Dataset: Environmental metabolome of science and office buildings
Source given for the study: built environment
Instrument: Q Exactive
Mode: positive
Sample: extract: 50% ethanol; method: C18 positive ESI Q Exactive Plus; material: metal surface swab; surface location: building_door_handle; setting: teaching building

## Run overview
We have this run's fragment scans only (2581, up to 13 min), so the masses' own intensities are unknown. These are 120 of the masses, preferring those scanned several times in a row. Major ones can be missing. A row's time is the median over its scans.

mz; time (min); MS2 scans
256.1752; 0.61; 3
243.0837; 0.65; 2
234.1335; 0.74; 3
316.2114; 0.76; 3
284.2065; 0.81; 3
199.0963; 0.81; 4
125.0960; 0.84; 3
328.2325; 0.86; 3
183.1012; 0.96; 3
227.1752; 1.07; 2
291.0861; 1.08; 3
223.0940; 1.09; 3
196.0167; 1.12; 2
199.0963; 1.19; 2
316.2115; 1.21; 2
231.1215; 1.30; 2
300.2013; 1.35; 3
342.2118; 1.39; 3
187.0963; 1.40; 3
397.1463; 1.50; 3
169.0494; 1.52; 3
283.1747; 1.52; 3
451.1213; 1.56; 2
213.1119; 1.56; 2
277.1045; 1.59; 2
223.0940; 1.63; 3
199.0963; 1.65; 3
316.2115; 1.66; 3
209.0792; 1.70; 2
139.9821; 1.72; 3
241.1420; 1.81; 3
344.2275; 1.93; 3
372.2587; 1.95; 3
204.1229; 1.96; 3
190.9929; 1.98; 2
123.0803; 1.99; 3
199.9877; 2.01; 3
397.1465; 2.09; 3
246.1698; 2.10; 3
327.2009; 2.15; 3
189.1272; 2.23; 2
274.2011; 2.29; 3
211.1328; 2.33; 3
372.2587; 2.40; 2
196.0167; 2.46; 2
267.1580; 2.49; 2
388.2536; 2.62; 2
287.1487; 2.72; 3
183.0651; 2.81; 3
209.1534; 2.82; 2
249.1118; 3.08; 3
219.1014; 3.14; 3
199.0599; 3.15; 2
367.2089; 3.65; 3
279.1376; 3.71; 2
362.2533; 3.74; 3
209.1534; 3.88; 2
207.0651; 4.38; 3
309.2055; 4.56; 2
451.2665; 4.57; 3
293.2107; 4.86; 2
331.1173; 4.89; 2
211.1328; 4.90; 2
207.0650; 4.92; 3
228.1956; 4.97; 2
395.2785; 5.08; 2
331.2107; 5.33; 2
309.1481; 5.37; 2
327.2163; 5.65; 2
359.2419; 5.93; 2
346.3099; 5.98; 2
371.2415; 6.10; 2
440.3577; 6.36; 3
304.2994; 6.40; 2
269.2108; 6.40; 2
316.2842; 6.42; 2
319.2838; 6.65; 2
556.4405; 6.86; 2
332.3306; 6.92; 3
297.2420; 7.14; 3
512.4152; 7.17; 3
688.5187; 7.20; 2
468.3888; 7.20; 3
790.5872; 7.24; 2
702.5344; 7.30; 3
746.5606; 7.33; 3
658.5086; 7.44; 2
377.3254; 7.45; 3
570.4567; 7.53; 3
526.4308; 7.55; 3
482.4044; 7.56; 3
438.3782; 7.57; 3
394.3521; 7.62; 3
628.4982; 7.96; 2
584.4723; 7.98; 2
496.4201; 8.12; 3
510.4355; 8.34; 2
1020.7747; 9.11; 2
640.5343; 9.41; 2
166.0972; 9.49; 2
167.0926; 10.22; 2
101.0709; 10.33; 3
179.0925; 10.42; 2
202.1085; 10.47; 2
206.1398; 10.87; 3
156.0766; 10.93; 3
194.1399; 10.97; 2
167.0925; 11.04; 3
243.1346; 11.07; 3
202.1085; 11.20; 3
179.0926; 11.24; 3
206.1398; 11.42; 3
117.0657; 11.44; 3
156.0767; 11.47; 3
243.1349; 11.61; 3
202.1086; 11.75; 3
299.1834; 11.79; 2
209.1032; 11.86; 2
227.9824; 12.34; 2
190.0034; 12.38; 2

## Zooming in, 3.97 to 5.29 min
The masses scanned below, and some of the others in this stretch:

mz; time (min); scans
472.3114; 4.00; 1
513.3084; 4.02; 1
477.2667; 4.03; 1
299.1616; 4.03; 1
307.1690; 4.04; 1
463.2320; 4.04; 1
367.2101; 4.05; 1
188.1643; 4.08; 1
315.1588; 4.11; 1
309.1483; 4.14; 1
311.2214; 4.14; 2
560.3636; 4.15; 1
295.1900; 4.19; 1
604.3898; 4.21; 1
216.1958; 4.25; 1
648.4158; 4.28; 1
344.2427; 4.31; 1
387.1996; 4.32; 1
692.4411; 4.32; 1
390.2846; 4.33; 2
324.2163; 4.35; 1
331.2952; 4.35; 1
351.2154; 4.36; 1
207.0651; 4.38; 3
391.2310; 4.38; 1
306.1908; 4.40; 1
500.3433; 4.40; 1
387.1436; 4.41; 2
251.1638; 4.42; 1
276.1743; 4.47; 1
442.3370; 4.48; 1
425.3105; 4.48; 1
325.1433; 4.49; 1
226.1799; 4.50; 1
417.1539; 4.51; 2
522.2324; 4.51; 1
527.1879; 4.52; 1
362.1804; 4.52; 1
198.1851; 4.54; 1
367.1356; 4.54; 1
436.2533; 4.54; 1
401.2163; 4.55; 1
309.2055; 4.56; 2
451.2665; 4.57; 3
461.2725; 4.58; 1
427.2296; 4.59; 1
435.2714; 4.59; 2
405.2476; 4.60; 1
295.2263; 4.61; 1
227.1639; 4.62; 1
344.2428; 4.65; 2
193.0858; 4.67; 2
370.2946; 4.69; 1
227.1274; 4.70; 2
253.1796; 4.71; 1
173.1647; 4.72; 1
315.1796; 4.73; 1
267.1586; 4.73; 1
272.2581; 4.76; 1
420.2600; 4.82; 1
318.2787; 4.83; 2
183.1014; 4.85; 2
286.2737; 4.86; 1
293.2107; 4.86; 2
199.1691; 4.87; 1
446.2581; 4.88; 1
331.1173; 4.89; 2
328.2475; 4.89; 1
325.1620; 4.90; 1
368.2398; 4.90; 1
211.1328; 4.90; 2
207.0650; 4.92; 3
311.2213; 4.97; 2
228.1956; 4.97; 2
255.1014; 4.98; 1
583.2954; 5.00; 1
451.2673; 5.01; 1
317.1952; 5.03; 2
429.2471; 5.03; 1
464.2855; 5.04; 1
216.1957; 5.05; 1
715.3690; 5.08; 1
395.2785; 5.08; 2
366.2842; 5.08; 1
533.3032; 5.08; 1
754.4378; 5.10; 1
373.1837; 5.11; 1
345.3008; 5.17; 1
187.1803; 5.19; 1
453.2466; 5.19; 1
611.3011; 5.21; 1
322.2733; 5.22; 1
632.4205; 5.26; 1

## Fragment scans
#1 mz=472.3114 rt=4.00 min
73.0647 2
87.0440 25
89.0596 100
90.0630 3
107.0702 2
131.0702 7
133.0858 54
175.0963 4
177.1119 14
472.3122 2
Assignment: Likely formula C21H42O10 ([M+NH4]+, ion C21H46NO10+). Class: Organooxygen compounds.
Ranked candidates for C21H42O10 [M+NH4]+:
- C=C(C)OCCOCCOCCOCCOCCOCCOCCOCCOCCO (in silico), p=8%
- CC1(C)OCCOCCOCCOCCOCCOCCOCCOCCOCCO1 (in silico), p=4%
- other, p=88%
Peak assignments:
- 87.0440 C4H7O2+
- 89.0596 C4H9O2+
- 131.0702 C6H11O3+
- 133.0858 C6H13O3+
- 175.0963 C8H15O4+
- 177.1119 C8H17O4+
- 472.3122 precursor

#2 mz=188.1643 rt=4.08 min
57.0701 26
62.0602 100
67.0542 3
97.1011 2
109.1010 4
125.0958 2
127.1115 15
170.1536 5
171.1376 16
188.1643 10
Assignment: Composition C10H22NO2+; not identified further.
Peak assignments:
- 57.0701 C4H9+
- 62.0602 C2H8NO+
- 109.1010 C8H13+
- 127.1115 C8H15O+
- 170.1536 C10H20NO+
- 171.1376 C10H19O2+
- 188.1643 precursor

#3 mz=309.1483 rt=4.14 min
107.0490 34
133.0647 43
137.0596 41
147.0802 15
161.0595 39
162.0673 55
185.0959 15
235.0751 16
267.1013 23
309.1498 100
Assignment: Composition C20H21O3+; not identified further.
Peak assignments:
- 107.0490 C7H7O+
- 133.0647 C9H9O+
- 137.0596 C8H9O2+
- 147.0802 C10H11O+
- 161.0595 C10H9O2+
- 162.0673 C10H10O2+•
- 185.0959 C13H13O+
- 235.0751 C16H11O2+
- 267.1013 C17H15O3+
- 309.1498 precursor

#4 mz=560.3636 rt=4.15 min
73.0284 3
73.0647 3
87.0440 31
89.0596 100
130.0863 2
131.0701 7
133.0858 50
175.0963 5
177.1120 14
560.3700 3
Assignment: Likely formula C25H50O12 ([M+NH4]+, ion C25H54NO12+). Class: Organooxygen compounds.
Ranked candidates for C25H50O12 [M+NH4]+:
- C=CCOCCOCCOCCOCCOCCOCCOCCOCCOCCOCCOCCO, p=44%
- CC(C)(C)OC(=O)CCOCCOCCOCCOCCOCCOCCOCCOCCOCCO, p=5%
- C=C(C)OCCOCCOCCOCCOCCOCCOCCOCCOCCOCCOCCO (in silico), p=3%
- other, p=48%
Peak assignments:
- 87.0440 C4H7O2+
- 89.0596 C4H9O2+
- 131.0701 C6H11O3+
- 133.0858 C6H13O3+
- 175.0963 C8H15O4+
- 177.1120 C8H17O4+
- 560.3700 precursor

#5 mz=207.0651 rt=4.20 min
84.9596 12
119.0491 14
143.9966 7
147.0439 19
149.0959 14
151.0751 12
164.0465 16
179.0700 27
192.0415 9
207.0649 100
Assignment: Likely formula C11H10O4 ([M+H]+, ion C11H11O4+).
Peak assignments:
- 119.0491 C8H7O+
- 147.0439 C9H7O2+
- 151.0751 C9H11O2+
- 164.0465 C9H8O3+•
- 179.0700 C10H11O3+
- 192.0415 C10H8O4+•
- 207.0649 precursor

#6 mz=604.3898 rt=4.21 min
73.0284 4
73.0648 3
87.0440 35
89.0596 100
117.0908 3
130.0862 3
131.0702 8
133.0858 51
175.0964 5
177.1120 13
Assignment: Likely formula C27H54O13 ([M+NH4]+, ion C27H58NO13+).
Ranked candidates for C27H54O13 [M+NH4]+:
- CC(C)(C)OC(=O)CCOCCOCCOCCOCCOCCOCCOCCOCCOCCOCCO, p=29%
- C=CCOCCOCCOCCOCCOCCOCCOCCOCCOCCOCCOCCOCCO, p=14%
- COC(=O)CCOCCOCCOCCOCCOCCOCCOCCOCCOCCOCCOC(C)C, p=8%
- other, p=49%
Peak assignments:
- 87.0440 C4H7O2+
- 89.0596 C4H9O2+
- 131.0702 C6H11O3+
- 133.0858 C6H13O3+
- 175.0964 C8H15O4+
- 177.1120 C8H17O4+

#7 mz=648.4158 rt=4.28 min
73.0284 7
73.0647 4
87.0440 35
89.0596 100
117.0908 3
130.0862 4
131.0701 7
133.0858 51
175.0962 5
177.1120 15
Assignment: Likely formula C29H58O14 ([M+NH4]+, ion C29H62NO14+).
Ranked candidates for C29H58O14 [M+NH4]+:
- COC(=O)CCOCCOCCOCCOCCOCCOCCOCCOCCOCCOCCOCCOC(C)C, p=24%
- C=CCOCCOCCOCCOCCOCCOCCOCCOCCOCCOCCOCCOCCOCCO, p=20%
- CC(C)(C)OC(=O)CCOCCOCCOCCOCCOCCOCCOCCOCCOCCOCCOCCO, p=7%
- other, p=49%
Peak assignments:
- 73.0284 C3H5O2+
- 73.0647 C4H9O+
- 87.0440 C4H7O2+
- 89.0596 C4H9O2+
- 131.0701 C6H11O3+
- 133.0858 C6H13O3+
- 175.0962 C8H15O4+
- 177.1120 C8H17O4+

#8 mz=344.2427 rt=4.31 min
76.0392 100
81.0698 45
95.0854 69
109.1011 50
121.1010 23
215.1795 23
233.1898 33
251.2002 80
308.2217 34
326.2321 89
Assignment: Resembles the [M+H]+ spectrum of a known compound (O=C(O)CCCCCCCCCCC(=O)CCCCC(=O)O, m/z 315.2166); the precursor differs by +CH3N. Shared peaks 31, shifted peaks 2. Formula C18H33NO5, [M+H]+. Treat the relationship as a lead only.
Peak assignments:
- 81.0698 C6H9+
- 95.0854 C7H11+
- 109.1011 C8H13+
- 121.1010 C9H13+
- 215.1795 C16H23+
- 233.1898 C16H25O+
- 251.2002 C16H27O2+
- 308.2217 C18H30NO3+
- 326.2321 C18H32NO4+

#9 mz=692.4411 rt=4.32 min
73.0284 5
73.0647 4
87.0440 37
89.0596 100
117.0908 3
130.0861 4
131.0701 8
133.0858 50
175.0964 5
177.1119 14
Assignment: Likely formula C31H62O15 ([M+NH4]+, ion C31H66NO15+).
Ranked candidates for C31H62O15 [M+NH4]+:
- C=CCOCCOCCOCCOCCOCCOCCOCCOCCOCCOCCOCCOCCOCCOCCO, p=26%
- CC(C)(C)OC(=O)CCOCCOCCOCCOCCOCCOCCOCCOCCOCCOCCOCCOCCO, p=20%
- COC(=O)CCOCCOCCOCCOCCOCCOCCOCCOCCOCCOCCOCCOCCOC(C)C, p=5%
- other, p=49%
Peak assignments:
- 73.0284 C3H5O2+
- 73.0647 C4H9O+
- 87.0440 C4H7O2+
- 89.0596 C4H9O2+
- 131.0701 C6H11O3+
- 133.0858 C6H13O3+
- 175.0964 C8H15O4+
- 177.1119 C8H17O4+

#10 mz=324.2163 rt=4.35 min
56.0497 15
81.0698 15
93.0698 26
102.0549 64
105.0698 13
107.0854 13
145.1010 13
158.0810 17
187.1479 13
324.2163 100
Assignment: Ion formula probably C18H30NO4+.
Peak assignments:
- 56.0497 C3H6N+
- 81.0698 C6H9+
- 93.0698 C7H9+
- 102.0549 C4H8NO2+
- 105.0698 C8H9+
- 107.0854 C8H11+
- 145.1010 C11H13+
- 158.0810 C7H12NO3+
- 187.1479 C14H19+
- 324.2163 precursor

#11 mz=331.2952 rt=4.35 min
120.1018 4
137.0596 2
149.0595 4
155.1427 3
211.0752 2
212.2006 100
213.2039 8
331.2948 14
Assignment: [M]+ of C18H39N2O3; best candidate, uncertain: CCCCCCCCCC(=O)NCCC[N+](C)(C)CC(O)CO. Class: Fatty Acyls.
Ranked candidates for C18H39N2O3 [M]+:
- CCCCCCCCCC(=O)NCCC[N+](C)(C)CC(O)CO, p=50%
- other, p=50%
Peak assignments:
- 212.2006 C13H26NO+
- 331.2948 precursor

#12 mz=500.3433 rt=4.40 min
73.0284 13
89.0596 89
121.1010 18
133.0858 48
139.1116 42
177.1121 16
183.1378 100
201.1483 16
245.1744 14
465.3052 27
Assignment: Likely formula C23H46O10 ([M+NH4]+, ion C23H50NO10+).
Peak assignments:
- 73.0284 C3H5O2+
- 89.0596 C4H9O2+
- 121.1010 C9H13+
- 133.0858 C6H13O3+
- 139.1116 C9H15O+
- 177.1121 C8H17O4+
- 183.1378 C11H19O2+
- 201.1483 C11H21O3+
- 245.1744 C13H25O4+
- 465.3052 C23H45O9+

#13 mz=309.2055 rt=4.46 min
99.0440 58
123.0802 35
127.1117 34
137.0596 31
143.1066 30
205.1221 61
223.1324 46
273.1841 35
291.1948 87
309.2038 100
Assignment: Composition C18H29O4+; not identified further.
Peak assignments:
- 99.0440 C5H7O2+
- 123.0802 C8H11O+
- 127.1117 C8H15O+
- 137.0596 C8H9O2+
- 143.1066 C8H15O2+
- 205.1221 C13H17O2+
- 223.1324 C13H19O3+
- 273.1841 C18H25O2+
- 291.1948 C18H27O3+
- 309.2038 precursor

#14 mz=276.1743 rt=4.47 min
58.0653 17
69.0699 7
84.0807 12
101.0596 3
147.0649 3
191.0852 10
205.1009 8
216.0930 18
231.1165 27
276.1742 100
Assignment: Likely cyclobenzaprine, CN(C)CCC=C1c2ccccc2C=Cc2ccccc21 (C20H21N, [M+H]+). Class: Dibenzocycloheptenes.
Ranked candidates for C20H21N [M+H]+:
- cyclobenzaprine, CN(C)CCC=C1c2ccccc2C=Cc2ccccc21, p=72%
- other, p=28%
Peak assignments:
- 58.0653 C3H8N+ dimethyliminium
- 69.0699 C5H9+
- 84.0807 C5H10N+
- 191.0852 C15H11+
- 205.1009 C16H13+
- 216.0930 C17H12+•
- 231.1165 C18H15+
- 276.1742 precursor

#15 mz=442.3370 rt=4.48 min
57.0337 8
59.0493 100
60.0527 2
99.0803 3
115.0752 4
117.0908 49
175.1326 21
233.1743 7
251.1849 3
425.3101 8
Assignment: Likely PPG (7), CC(O)COC(C)COC(C)COC(C)COC(C)COC(C)COC(C)CO (C21H44O8, [M+NH4]+). Class: Organooxygen compounds.
Ranked candidates for C21H44O8 [M+NH4]+:
- PPG (7), CC(O)COC(C)COC(C)COC(C)COC(C)COC(C)COC(C)CO, p=86%
- CC(O)COCC(C)OCC(C)OCC(C)OCC(C)OCC(C)OCC(C)O, p=3%
- other, p=11%
Peak assignments:
- 57.0337 C3H5O+
- 59.0493 C3H7O+
- 117.0908 C6H13O2+
- 175.1326 C9H19O3+
- 233.1743 C12H25O4+
- 425.3101 C21H45O8+

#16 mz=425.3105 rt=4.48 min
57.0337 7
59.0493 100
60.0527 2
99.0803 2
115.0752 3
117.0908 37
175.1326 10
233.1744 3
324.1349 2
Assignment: Appears at about the same time as scan 15, and the two masses fit one molecule, C21H44O8, as [M+NH4]+ there and [M+H]+ here. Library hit: PPG (7); C21H44O8; [M+H]+; CC(O)COC(C)COC(C)COC(C)COC(C)COC(C)COC(C)CO. (Organooxygen compounds).
Peak assignments:
- 57.0337 C3H5O+
- 59.0493 C3H7O+
- 99.0803 C6H11O+
- 115.0752 C6H11O2+
- 117.0908 C6H13O2+
- 175.1326 C9H19O3+
- 233.1744 C12H25O4+

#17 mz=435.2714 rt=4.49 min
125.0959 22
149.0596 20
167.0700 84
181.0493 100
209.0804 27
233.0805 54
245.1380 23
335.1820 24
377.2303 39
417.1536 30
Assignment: Tentative formulas, best first: C23H40NaO6+, score 0.50. Top candidate: [M+Na]+ of C23H40O6. Under C23H40NaO6+: assigned product ions: 377.2303 C20H34NaO5+, 335.1820 C17H28NaO5+, 245.1380 C12H21O5+, 209.0804 C11H13O4+, 181.0493 C9H9O4+, 167.0700 C9H11O3+, 149.0596 C9H9O2+, 125.0959 C8H13O+. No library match.

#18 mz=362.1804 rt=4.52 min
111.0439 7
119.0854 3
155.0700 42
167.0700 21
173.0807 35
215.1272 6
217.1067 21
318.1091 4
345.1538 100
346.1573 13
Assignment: Likely formula C16H24O8 ([M+NH4]+, ion C16H28NO8+).
Ranked candidates for C16H24O8 [M+NH4]+:
- 1,4,11,14-tetraoxacycloicosane-5,10,15,20-tetrone, O=C1CCCCC(=O)OCCOC(=O)CCCCC(=O)OCCO1, p=20%
- CC1CC(=O)OC(C)CC(=O)OC(C)CC(=O)OC(C)CC(=O)O1, p=5%
- other, p=75%
Peak assignments:
- 111.0439 C6H7O2+
- 155.0700 C8H11O3+
- 167.0700 C9H11O3+
- 173.0807 C8H13O4+
- 215.1272 C11H19O4+
- 217.1067 C10H17O5+
- 345.1538 C16H25O8+

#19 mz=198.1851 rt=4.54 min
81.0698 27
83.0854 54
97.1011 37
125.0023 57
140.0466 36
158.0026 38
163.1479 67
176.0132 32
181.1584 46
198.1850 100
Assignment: Composition C12H24NO+; not identified further.
Peak assignments:
- 81.0698 C6H9+
- 83.0854 C6H11+
- 97.1011 C7H13+
- 163.1479 C12H19+
- 181.1584 C12H21O+
- 198.1850 precursor

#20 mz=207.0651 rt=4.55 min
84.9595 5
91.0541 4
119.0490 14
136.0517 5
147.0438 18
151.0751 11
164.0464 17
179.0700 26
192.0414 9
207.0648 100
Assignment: Likely formula C11H10O4 ([M+H]+, ion C11H11O4+).
Peak assignments:
- 91.0541 C7H7+
- 119.0490 C8H7O+
- 136.0517 C8H8O2+•
- 147.0438 C9H7O2+
- 151.0751 C9H11O2+
- 164.0464 C9H8O3+•
- 179.0700 C10H11O3+
- 192.0414 C10H8O4+•
- 207.0648 precursor

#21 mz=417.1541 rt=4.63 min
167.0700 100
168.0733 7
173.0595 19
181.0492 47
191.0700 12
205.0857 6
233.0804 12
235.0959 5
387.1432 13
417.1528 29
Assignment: Composition C22H25O8+; not identified further.
Peak assignments:
- 167.0700 C9H11O3+
- 173.0595 C11H9O2+
- 181.0492 C9H9O4+
- 191.0700 C11H11O3+
- 205.0857 C12H13O3+
- 233.0804 C13H13O4+
- 235.0959 C13H15O4+
- 387.1432 C21H23O7+
- 417.1528 precursor

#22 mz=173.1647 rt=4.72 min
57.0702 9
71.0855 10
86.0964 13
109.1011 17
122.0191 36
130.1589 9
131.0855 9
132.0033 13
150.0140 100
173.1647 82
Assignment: Ion formula probably C9H21N2O+. This spectrum alone may not be enough to confirm it.

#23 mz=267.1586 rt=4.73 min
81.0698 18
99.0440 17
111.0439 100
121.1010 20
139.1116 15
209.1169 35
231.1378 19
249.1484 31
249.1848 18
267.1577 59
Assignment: Composition C15H23O4+; not identified further.
Peak assignments:
- 81.0698 C6H9+
- 99.0440 C5H7O2+
- 111.0439 C6H7O2+
- 121.1010 C9H13+
- 139.1116 C9H15O+
- 209.1169 C12H17O3+
- 231.1378 C15H19O2+
- 249.1484 C15H21O3+
- 267.1577 precursor

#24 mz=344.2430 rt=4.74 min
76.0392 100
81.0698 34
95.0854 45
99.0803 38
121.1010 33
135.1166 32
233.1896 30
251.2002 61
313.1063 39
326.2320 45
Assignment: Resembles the [M+H]+ spectrum of 3-hydroxytetradecanoyl glycine (CCCCCCCCCCCC(O)CC(=O)NCC(=O)O, m/z 302.2326); the precursor differs by +C2H2O. 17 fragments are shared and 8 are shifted. That gives C18H33NO5 ([M+H]+). Treat the relationship as a lead only.
Peak assignments:
- 76.0392 C2H6NO2+
- 81.0698 C6H9+
- 95.0854 C7H11+
- 99.0803 C6H11O+
- 121.1010 C9H13+
- 135.1166 C10H15+
- 233.1896 C16H25O+
- 251.2002 C16H27O2+
- 326.2320 C18H32NO4+

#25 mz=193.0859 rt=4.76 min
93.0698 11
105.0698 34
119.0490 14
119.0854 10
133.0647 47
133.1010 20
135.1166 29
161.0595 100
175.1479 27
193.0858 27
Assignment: Composition C11H13O3+; not identified further.
Peak assignments:
- 93.0698 C7H9+
- 105.0698 C8H9+
- 119.0490 C8H7O+
- 119.0854 C9H11+
- 133.0647 C9H9O+
- 161.0595 C10H9O2+
- 193.0858 precursor

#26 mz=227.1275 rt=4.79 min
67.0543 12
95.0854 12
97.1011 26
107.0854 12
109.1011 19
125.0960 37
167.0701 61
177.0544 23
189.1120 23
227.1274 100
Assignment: Composition C12H19O4+; not identified further.
Peak assignments:
- 67.0543 C5H7+
- 95.0854 C7H11+
- 97.1011 C7H13+
- 107.0854 C8H11+
- 109.1011 C8H13+
- 125.0960 C8H13O+
- 167.0701 C9H11O3+
- 189.1120 C9H17O4+
- 227.1274 precursor

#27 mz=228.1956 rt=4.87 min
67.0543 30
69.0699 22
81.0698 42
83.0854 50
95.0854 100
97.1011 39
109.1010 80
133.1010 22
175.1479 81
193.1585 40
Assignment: Composition C13H26NO2+; not identified further. Class: Fatty Acyls.
Peak assignments:
- 67.0543 C5H7+
- 69.0699 C5H9+
- 81.0698 C6H9+
- 83.0854 C6H11+
- 95.0854 C7H11+
- 97.1011 C7H13+
- 109.1010 C8H13+
- 133.1010 C10H13+
- 175.1479 C13H19+
- 193.1585 C13H21O+

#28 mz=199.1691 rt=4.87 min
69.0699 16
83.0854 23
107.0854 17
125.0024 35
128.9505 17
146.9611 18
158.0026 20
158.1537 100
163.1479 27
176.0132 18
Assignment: Composition C12H23O2+; not identified further. Much of the strong signal is not assigned to this ion.

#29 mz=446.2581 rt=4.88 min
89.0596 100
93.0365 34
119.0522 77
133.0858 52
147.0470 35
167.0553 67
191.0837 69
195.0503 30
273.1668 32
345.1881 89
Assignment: Small ions: 133.0858 C6H13O3+, 89.0596 C4H9O2+. Often a marker: 133.0858 (polyethylene glycol unit), 89.0596 (polyethylene glycol unit); isomers are possible. No formula scored well. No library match.

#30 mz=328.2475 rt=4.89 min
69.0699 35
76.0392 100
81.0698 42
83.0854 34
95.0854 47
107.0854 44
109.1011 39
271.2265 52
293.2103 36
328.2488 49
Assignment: Composition C18H34NO4+; not identified further. Class: Carboxylic acids and derivatives.
Peak assignments:
- 69.0699 C5H9+
- 76.0392 C2H6NO2+
- 81.0698 C6H9+
- 83.0854 C6H11+
- 95.0854 C7H11+
- 107.0854 C8H11+
- 109.1011 C8H13+
- 271.2265 C16H31O3+
- 293.2103 C18H29O3+
- 328.2488 precursor

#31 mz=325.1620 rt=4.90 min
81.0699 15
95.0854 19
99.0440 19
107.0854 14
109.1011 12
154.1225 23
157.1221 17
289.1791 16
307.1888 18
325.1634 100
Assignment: Ion formula probably C15H26NaO6+.
Peak assignments:
- 81.0699 C6H9+
- 95.0854 C7H11+
- 99.0440 C5H7O2+
- 107.0854 C8H11+
- 109.1011 C8H13+
- 157.1221 C9H17O2+
- 325.1634 precursor

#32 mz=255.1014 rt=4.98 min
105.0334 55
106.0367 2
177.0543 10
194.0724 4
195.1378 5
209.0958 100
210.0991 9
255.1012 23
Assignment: [M+H]+, C16H14O3, O=C(O)C(C)c1cccc(C(=O)c2ccccc2)c1, Ketoprofen [level 2].
Peak assignments:
- 105.0334 C7H5O+ benzoyl
- 177.0543 C10H9O3+
- 209.0958 C15H13O+
- 255.1012 precursor

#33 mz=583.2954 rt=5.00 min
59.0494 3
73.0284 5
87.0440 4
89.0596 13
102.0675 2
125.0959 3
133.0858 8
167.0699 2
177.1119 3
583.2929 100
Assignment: Tentative formulas, best first: C26H47O14+, score 0.85. Top candidate: [M+H]+ of C26H46O14. Under C26H47O14+: fragment formulas: 177.1119 C8H17O4+, 167.0699 C9H11O3+, 133.0858 C6H13O3+, 125.0959 C8H13O+, 89.0596 C4H9O2+, 87.0440 C4H7O2+, 73.0284 C3H5O2+, 59.0494 C3H7O+. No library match.

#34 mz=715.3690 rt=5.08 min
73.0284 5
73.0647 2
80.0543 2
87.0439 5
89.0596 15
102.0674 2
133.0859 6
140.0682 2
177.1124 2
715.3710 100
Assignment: Small ions: 133.0859 C6H13O3+, 89.0596 C4H9O2+, 87.0439 C4H7O2+, 73.0647 C4H9O+, 73.0284 C3H5O2+. Often a marker: 133.0859 (polyethylene glycol unit), 89.0596 (polyethylene glycol unit); isomers are possible. Tentative formulas, best first: C39H55O12+, score 0.29. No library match.

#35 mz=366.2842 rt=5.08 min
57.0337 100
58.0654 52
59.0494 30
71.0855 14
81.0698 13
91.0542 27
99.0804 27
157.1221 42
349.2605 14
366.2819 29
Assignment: Ion formula probably C18H40NO6+.
Peak assignments:
- 57.0337 C3H5O+
- 58.0654 C3H8N+
- 59.0494 C3H7O+
- 71.0855 C5H11+
- 81.0698 C6H9+
- 91.0542 C7H7+
- 99.0804 C6H11O+
- 157.1221 C9H17O2+
- 366.2819 precursor

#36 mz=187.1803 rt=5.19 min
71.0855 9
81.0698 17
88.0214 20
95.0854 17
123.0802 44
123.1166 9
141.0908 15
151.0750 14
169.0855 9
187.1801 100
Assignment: Ion formula probably C10H23N2O+. This spectrum alone may not be enough to confirm it.

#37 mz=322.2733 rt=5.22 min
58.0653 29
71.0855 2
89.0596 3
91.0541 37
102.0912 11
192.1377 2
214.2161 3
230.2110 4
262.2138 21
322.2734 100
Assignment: Composition C20H36NO2+; not identified further.
Peak assignments:
- 71.0855 C5H11+
- 91.0541 C7H7+
- 192.1377 C12H18NO+
- 214.2161 C13H28NO+
- 230.2110 C13H28NO2+
- 322.2734 precursor

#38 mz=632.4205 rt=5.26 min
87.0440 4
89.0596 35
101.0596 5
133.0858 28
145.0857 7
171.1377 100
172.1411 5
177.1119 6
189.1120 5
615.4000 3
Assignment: Likely formula C29H58O13 ([M+NH4]+, ion C29H62NO13+). Class: Glycerolipids.
Ranked candidates for C29H58O13 [M+NH4]+:
- CCCCCCCC(=O)OCCOCCOCCOCCOCCOCC(O)COCCOCCOCCOCCO (in silico), p=9%
- CCCCCCCC(=O)OCCOCCOCCOCCOCCOCCOCCOCCOCCOCC(O)CO (in silico), p=6%
- other, p=85%
Peak assignments:
- 89.0596 C4H9O2+
- 101.0596 C5H9O2+
- 133.0858 C6H13O3+
- 145.0857 C7H13O3+
- 171.1377 C10H19O2+
- 177.1119 C8H17O4+
- 189.1120 C9H17O4+

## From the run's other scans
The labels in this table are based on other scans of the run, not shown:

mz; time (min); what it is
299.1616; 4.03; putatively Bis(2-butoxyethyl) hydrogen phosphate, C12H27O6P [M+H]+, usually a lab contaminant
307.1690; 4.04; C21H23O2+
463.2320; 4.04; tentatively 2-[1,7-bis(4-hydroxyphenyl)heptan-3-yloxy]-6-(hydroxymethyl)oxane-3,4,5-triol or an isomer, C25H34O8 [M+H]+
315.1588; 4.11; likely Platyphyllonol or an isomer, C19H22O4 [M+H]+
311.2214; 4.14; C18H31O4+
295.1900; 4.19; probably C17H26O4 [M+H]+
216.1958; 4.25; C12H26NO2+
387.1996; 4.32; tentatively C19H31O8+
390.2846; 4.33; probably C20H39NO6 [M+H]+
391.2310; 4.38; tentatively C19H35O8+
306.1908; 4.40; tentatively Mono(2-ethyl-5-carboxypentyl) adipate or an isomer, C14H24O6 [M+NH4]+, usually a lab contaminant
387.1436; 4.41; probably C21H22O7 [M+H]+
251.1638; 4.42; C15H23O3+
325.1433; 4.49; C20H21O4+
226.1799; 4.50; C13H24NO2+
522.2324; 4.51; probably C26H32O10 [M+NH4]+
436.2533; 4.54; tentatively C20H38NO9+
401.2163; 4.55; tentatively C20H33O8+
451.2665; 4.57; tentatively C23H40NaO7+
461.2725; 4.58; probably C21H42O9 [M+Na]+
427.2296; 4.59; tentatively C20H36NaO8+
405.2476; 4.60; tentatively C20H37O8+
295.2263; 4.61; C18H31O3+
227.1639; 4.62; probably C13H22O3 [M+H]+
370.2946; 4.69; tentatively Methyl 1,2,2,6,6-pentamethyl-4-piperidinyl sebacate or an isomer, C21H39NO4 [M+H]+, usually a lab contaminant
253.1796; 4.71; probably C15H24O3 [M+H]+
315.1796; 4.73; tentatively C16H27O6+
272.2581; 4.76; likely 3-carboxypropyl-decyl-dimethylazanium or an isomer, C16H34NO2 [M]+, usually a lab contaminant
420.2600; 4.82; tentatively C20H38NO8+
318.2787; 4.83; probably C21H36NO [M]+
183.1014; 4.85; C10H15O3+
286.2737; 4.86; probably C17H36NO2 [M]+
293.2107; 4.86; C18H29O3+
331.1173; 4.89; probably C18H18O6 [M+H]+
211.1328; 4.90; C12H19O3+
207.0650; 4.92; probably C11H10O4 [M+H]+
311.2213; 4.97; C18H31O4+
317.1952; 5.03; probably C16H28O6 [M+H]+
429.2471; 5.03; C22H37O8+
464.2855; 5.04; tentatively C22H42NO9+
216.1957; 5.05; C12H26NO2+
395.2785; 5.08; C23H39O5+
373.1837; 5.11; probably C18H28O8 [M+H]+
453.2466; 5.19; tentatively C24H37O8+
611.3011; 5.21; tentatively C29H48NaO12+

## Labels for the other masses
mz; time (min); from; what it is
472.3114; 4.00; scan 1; probably C21H42O10 [M+NH4]+, in a PEG-type series, so probably a contaminant
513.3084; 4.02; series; probably a PEG-type polymer or detergent, in a series with steps of C2H4O
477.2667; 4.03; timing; probably [M+Na]+ of the molecule that gives 472.3114 (C21H42O10), in a PEG-type series, so probably a contaminant
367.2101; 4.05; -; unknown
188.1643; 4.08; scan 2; C10H22NO2+
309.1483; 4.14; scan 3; C20H21O3+
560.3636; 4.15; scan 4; probably C25H50O12 [M+NH4]+, in a PEG-type series, so probably a contaminant
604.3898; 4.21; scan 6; probably C27H54O13 [M+NH4]+, in a PEG-type series, so probably a contaminant
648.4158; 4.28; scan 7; probably C29H58O14 [M+NH4]+, in a PEG-type series, so probably a contaminant
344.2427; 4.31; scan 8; probably C18H33NO5 [M+H]+
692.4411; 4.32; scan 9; probably C31H62O15 [M+NH4]+, in a PEG-type series, so probably a contaminant
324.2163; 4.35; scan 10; tentatively C18H30NO4+
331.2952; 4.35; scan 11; tentatively CCCCCCCCCC(=O)NCCC[N+](C)(C)CC(O)CO, C18H39N2O3 [M]+, usually a lab contaminant
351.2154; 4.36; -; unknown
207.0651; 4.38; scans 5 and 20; probably C11H10O4 [M+H]+
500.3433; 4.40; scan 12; probably C23H46O10 [M+NH4]+
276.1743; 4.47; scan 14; likely cyclobenzaprine, C20H21N [M+H]+
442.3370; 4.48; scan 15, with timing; probably [M+NH4]+ of the molecule that gives 425.3105 (putatively PPG (7)), usually a lab contaminant
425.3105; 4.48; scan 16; putatively PPG (7), C21H44O8 [M+H]+, usually a lab contaminant
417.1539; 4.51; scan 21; C22H25O8+
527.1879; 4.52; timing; probably [M+Na]+ of the molecule that gives 522.2324 (C26H32O10)
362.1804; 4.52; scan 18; probably C16H24O8 [M+NH4]+
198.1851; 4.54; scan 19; C12H24NO+
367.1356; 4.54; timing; probably [M+Na]+ of the molecule that gives 362.1804 (C16H24O8)
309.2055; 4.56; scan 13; C18H29O4+
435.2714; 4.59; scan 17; unknown
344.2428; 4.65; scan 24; probably C18H33NO5 [M+H]+
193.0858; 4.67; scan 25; C11H13O3+
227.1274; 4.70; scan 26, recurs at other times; C12H19O4+ (perhaps background, or a peak's tail)
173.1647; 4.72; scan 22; tentatively C9H21N2O+
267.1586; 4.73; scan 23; C15H23O4+
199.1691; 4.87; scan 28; probably C12H23O2+ (the spectrum may be mixed)
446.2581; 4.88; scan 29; unknown
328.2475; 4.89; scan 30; C18H34NO4+
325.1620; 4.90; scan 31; tentatively C15H26NaO6+
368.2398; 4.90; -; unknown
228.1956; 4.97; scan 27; C13H26NO2+
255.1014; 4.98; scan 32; putatively Ketoprofen, C16H14O3 [M+H]+
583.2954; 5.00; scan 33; unknown
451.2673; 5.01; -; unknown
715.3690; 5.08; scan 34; unknown
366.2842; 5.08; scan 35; tentatively C18H40NO6+
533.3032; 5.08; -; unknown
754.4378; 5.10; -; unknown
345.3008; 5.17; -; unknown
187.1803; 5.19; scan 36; tentatively C10H23N2O+
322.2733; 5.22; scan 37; C20H36NO2+
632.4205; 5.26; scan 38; probably C29H58O13 [M+NH4]+

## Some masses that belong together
- At 4.00 min, 2 masses probably come from one molecule, C21H42O10, in a PEG-type series, so probably a contaminant: 472.3114 [M+NH4]+ and 477.2667 [M+Na]+.
- At 4.48 min, 2 masses probably come from one molecule, putatively PPG (7) (C21H44O8), usually a lab contaminant: 425.3105 [M+H]+ and 442.3370 [M+NH4]+.
- At 4.51 min, 2 masses probably come from one molecule, C26H32O10: 522.2324 [M+NH4]+ and 527.1879 [M+Na]+.
- At 4.52 min, 2 masses probably come from one molecule, C16H24O8: 362.1804 [M+NH4]+ and 367.1356 [M+Na]+.